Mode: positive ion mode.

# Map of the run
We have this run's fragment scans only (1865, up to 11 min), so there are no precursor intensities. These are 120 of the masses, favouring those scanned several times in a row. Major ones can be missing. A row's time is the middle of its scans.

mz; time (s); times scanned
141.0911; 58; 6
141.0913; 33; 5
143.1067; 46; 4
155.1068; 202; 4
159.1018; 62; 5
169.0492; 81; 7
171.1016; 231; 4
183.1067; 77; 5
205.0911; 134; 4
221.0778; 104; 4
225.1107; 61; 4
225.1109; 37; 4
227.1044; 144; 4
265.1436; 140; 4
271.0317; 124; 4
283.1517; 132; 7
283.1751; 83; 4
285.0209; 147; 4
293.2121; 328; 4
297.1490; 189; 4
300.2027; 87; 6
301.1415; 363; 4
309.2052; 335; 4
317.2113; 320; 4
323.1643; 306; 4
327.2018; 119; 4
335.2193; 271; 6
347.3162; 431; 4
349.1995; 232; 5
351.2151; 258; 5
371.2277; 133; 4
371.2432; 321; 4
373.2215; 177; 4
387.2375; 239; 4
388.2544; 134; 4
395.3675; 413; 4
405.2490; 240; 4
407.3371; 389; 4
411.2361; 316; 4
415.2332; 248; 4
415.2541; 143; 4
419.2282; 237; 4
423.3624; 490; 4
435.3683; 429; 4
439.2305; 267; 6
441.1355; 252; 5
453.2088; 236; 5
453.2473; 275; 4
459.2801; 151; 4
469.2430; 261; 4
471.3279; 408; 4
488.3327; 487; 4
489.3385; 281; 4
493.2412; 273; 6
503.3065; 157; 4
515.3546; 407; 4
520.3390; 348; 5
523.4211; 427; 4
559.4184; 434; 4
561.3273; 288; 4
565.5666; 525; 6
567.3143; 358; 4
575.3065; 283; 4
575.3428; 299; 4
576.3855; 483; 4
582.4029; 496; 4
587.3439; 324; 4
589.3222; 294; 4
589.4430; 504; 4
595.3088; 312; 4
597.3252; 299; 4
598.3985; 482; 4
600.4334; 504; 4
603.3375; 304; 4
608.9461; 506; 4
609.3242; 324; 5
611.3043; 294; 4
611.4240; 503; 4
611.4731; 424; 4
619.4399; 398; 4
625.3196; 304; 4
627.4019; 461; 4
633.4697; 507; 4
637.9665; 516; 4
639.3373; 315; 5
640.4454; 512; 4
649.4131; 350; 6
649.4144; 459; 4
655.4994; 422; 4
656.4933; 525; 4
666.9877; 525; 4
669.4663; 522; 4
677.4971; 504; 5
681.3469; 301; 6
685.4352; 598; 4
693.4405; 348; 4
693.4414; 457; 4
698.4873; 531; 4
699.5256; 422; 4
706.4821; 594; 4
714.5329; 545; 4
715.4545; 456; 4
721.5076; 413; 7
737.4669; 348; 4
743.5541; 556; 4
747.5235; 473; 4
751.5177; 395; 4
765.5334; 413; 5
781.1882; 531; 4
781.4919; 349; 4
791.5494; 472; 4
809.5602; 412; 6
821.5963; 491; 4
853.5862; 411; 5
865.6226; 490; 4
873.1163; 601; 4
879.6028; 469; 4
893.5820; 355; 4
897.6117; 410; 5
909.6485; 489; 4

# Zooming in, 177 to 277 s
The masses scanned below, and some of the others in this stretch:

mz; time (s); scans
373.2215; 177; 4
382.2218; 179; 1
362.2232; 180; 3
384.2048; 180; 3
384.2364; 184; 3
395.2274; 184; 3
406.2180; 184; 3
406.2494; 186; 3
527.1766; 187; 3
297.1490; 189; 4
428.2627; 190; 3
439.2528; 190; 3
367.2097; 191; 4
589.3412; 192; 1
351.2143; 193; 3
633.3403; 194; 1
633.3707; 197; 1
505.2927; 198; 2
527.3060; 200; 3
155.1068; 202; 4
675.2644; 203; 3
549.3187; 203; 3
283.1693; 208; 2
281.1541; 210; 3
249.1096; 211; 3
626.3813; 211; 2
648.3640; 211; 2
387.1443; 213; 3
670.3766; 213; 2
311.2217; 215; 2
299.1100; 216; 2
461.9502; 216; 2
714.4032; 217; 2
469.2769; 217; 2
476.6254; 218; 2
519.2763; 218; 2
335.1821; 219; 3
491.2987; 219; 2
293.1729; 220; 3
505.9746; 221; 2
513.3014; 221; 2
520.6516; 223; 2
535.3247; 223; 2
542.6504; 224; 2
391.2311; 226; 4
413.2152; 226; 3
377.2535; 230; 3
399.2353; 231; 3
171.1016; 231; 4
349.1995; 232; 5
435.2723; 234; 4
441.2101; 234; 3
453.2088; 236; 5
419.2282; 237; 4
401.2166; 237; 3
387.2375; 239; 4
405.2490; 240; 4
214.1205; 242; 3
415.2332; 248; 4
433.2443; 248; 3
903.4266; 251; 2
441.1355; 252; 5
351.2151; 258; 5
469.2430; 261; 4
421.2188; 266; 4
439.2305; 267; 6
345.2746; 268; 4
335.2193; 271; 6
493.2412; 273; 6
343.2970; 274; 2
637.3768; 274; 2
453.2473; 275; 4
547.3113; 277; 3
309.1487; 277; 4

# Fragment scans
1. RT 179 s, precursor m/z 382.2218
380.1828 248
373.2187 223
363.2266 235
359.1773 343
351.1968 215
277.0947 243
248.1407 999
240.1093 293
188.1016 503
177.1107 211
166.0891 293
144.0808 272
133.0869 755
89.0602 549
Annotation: Best ion formula, uncertain: C20H32NO6+.

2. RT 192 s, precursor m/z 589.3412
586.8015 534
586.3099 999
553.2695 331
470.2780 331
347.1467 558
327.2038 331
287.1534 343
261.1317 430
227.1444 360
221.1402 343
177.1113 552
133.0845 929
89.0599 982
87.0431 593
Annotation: By mass alone: 89.0599 C4H9O2+. Often a marker: 89.0599 (polyethylene glycol unit); isomers are possible. Formula: undetermined. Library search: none.

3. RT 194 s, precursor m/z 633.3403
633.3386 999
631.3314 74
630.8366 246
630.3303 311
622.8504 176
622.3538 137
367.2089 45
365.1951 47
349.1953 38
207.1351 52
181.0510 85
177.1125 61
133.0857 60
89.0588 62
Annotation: By mass alone: 133.0857 C6H13O3+, 89.0588 C4H9O2+. Often a marker: 133.0857 (polyethylene glycol unit), 89.0588 (polyethylene glycol unit); isomers are possible. Formula: undetermined. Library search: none.

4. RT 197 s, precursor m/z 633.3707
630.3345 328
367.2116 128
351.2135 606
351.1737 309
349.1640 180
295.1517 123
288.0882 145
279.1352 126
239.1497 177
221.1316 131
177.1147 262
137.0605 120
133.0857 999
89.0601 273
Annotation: By mass alone: 133.0857 C6H13O3+, 89.0601 C4H9O2+. Often a marker: 133.0857 (polyethylene glycol unit), 89.0601 (polyethylene glycol unit); isomers are possible. Formula: undetermined. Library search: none.

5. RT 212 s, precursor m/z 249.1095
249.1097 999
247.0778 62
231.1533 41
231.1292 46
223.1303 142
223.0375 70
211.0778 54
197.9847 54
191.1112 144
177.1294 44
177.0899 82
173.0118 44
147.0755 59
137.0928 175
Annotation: Best ion formula, uncertain: C12H18NaO4+. A better scan would help confirm this.

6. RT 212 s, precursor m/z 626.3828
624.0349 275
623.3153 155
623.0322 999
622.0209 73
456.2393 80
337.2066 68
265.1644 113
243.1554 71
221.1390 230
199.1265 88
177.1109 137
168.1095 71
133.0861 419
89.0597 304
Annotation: By mass alone: 133.0861 C6H13O3+, 89.0597 C4H9O2+. Often a marker: 133.0861 (polyethylene glycol unit), 89.0597 (polyethylene glycol unit); isomers are possible. Formula: undetermined. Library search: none.

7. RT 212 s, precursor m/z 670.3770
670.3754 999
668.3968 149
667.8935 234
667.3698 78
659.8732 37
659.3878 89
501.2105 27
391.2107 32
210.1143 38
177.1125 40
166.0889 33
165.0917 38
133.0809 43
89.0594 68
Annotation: Best ion formula, uncertain: C32H57NNaO12+. This ion alone may not settle the call.

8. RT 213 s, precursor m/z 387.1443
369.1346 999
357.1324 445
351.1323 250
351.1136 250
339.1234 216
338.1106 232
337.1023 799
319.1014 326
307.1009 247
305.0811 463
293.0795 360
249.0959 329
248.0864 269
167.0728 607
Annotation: Ion C21H23O7+, likely [M+H]+ of C21H22O7; structure open.

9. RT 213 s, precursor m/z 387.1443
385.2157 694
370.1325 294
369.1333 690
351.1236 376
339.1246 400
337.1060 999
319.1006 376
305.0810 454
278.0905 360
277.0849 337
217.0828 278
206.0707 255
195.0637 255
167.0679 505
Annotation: Ion C21H23O7+, likely [M+H]+ of C21H22O7; structure open.

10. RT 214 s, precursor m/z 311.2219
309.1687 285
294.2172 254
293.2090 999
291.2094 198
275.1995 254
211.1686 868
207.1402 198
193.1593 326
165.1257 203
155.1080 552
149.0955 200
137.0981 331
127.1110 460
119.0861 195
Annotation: Ion formula C18H31O4+; adduct and structure open.

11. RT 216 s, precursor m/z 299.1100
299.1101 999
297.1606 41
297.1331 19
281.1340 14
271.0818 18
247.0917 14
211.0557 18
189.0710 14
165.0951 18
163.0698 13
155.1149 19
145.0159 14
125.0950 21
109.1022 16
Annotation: Best ion formula, uncertain: C12H20NaO7+. A better scan would help confirm this.

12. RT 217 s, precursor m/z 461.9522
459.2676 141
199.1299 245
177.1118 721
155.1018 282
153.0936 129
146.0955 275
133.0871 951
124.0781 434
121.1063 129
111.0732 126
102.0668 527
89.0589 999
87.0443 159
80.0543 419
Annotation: By mass alone: 146.0955 C10H12N+, 89.0589 C4H9O2+, 87.0443 C4H7O2+. Often a marker: 89.0589 (polyethylene glycol unit); isomers are possible. Formula: undetermined. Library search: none.

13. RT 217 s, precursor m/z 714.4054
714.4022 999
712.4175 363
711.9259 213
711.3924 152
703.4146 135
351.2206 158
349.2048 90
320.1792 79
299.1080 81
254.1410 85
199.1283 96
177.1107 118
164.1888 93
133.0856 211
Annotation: Best ion formula, uncertain: C34H61NNaO13+. This ion alone may not settle the call.

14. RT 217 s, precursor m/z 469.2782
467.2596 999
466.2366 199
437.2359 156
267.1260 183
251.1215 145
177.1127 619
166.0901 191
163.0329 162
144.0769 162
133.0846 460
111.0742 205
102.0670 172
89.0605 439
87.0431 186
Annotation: Formula: undetermined. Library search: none.

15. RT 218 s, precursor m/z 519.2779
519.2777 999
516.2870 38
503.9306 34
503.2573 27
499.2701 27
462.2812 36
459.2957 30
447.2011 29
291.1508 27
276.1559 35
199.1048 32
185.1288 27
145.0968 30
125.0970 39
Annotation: Ion formula C23H44NaO11+; adduct and structure open. This ion alone may not settle the call.

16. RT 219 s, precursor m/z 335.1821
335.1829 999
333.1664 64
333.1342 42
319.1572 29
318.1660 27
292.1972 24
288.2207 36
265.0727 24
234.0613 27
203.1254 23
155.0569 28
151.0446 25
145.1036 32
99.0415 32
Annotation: Best ion formula, uncertain: C17H28NaO5+. A better scan would help confirm this.

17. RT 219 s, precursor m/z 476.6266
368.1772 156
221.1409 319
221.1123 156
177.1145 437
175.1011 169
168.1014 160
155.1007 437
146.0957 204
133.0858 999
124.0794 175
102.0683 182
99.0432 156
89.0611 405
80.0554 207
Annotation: By mass alone: 146.0957 C10H12N+, 133.0858 C6H13O3+. Often a marker: 133.0858 (polyethylene glycol unit); isomers are possible. Formula: undetermined. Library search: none.

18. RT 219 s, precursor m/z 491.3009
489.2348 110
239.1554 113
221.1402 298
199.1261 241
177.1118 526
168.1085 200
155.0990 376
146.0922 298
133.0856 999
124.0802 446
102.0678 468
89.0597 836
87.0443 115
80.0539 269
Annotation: Best ion formula, uncertain: C28H43O7+. A better scan would help confirm this.
Peak assignments: 87.0443 C4H7O2+

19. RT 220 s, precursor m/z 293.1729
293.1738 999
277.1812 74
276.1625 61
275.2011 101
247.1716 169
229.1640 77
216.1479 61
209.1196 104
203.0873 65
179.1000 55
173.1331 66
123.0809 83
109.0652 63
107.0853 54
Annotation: By mass alone: 123.0809 C8H11O+, 109.0652 C7H9O+, 107.0853 C8H11+. Formula: undetermined. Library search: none.

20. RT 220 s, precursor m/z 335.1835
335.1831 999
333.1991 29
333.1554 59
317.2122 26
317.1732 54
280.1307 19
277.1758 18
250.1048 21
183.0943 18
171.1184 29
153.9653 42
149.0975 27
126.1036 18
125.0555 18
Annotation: Best ion formula, uncertain: C17H28NaO5+. A better scan would help confirm this.

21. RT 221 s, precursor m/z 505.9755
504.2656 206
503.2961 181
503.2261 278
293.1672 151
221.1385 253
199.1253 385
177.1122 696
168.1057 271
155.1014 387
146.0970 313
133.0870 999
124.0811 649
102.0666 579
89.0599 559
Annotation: By mass alone: 89.0599 C4H9O2+. Often a marker: 89.0599 (polyethylene glycol unit); isomers are possible. Formula: undetermined. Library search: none.

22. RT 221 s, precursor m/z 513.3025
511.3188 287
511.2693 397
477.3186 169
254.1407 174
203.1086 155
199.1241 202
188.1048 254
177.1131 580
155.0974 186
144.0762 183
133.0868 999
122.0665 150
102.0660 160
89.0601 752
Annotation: By mass alone: 144.0762 C5H10N3O2+, 102.0660 C3H8N3O+, 89.0601 C4H9O2+. Often a marker: 89.0601 (polyethylene glycol unit); isomers are possible. Formula: undetermined. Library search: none.

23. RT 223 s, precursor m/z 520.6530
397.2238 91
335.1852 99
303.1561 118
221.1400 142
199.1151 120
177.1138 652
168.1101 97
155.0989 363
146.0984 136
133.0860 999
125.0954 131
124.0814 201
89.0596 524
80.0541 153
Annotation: By mass alone: 133.0860 C6H13O3+, 89.0596 C4H9O2+. Often a marker: 133.0860 (polyethylene glycol unit), 89.0596 (polyethylene glycol unit); isomers are possible. Formula: undetermined. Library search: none.

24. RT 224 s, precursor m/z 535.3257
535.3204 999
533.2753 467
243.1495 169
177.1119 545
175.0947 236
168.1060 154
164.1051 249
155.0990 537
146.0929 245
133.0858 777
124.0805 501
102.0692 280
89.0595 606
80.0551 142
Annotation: By mass alone: 133.0858 C6H13O3+, 89.0595 C4H9O2+. Often a marker: 133.0858 (polyethylene glycol unit), 89.0595 (polyethylene glycol unit); isomers are possible. Formula: undetermined. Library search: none.

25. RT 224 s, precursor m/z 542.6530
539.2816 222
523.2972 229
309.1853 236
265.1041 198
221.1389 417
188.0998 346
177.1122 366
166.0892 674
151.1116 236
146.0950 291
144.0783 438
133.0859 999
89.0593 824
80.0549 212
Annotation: By mass alone: 151.1116 C10H15O+, 133.0859 C6H13O3+, 89.0593 C4H9O2+. Often a marker: 133.0859 (polyethylene glycol unit), 89.0593 (polyethylene glycol unit); isomers are possible. Formula: undetermined. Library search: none.

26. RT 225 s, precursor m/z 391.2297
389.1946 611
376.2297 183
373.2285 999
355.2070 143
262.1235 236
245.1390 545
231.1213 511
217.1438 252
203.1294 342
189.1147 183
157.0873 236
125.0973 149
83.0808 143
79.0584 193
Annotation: Best ion formula, uncertain: C20H33F2O5+. A better scan would help confirm this.

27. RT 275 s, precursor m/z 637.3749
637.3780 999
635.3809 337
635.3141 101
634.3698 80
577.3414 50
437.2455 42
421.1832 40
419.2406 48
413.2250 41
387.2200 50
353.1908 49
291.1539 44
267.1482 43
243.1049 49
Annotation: Formula: undetermined. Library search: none.

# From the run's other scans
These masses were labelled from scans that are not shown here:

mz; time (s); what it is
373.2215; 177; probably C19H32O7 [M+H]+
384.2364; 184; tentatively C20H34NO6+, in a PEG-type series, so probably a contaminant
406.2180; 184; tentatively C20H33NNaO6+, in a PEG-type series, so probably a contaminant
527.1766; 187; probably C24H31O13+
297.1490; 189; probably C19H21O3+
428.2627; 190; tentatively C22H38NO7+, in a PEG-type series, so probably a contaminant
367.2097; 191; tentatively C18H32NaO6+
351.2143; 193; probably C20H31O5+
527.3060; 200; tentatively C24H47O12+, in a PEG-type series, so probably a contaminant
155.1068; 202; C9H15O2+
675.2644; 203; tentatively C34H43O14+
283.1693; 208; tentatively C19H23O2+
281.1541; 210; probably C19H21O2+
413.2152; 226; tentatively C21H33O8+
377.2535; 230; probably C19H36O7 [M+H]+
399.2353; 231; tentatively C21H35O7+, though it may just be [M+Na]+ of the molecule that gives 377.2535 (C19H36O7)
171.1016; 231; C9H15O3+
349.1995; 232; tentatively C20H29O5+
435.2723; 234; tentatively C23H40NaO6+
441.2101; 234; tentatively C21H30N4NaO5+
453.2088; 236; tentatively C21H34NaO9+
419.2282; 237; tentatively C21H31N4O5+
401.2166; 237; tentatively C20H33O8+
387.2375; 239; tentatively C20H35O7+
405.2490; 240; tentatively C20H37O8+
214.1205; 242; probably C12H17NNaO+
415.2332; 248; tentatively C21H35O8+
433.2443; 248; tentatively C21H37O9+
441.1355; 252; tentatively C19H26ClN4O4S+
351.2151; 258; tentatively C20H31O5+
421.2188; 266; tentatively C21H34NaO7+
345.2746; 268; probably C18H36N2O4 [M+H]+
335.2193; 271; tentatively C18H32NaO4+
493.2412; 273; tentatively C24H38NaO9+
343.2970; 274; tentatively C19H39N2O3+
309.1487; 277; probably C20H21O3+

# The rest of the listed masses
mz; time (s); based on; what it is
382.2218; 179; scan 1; tentatively C20H32NO6+
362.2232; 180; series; likely an ethoxylated polymer, in a series with steps of C2H4O
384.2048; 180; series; likely an ethoxylated polymer, in a series with steps of C2H4O
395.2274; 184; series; likely an ethoxylated polymer, in a series with steps of C2H4O
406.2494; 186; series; likely an ethoxylated polymer, in a series with steps of C2H4O
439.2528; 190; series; likely an ethoxylated polymer, in a series with steps of C2H4O
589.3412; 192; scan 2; no label
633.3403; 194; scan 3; no label
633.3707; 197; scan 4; no label
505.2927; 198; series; likely an ethoxylated polymer, in a series with steps of C2H4O
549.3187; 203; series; likely an ethoxylated polymer, in a series with steps of C2H4O
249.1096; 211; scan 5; tentatively C12H18NaO4+
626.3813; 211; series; likely an ethoxylated polymer, in a series with steps of C2H4O
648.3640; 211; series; likely an ethoxylated polymer, in a series with steps of C2H4O
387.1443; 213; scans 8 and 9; probably C21H22O7 [M+H]+
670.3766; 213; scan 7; tentatively C32H57NNaO12+, in a PEG-type series, so probably a contaminant
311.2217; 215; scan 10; probably C18H31O4+
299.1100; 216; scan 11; tentatively C12H20NaO7+
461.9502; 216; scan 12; no label
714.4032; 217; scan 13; tentatively C34H61NNaO13+, in a PEG-type series, so probably a contaminant
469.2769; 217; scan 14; no label
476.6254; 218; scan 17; no label
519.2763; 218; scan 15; probably C23H44NaO11+
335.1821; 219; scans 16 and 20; tentatively C17H28NaO5+
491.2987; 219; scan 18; tentatively C28H43O7+
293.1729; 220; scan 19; no label
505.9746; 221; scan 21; no label
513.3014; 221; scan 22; no label
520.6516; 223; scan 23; no label
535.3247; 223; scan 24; no label
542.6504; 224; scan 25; no label
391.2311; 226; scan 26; tentatively C20H33F2O5+
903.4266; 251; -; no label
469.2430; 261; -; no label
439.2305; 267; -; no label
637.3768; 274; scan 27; no label
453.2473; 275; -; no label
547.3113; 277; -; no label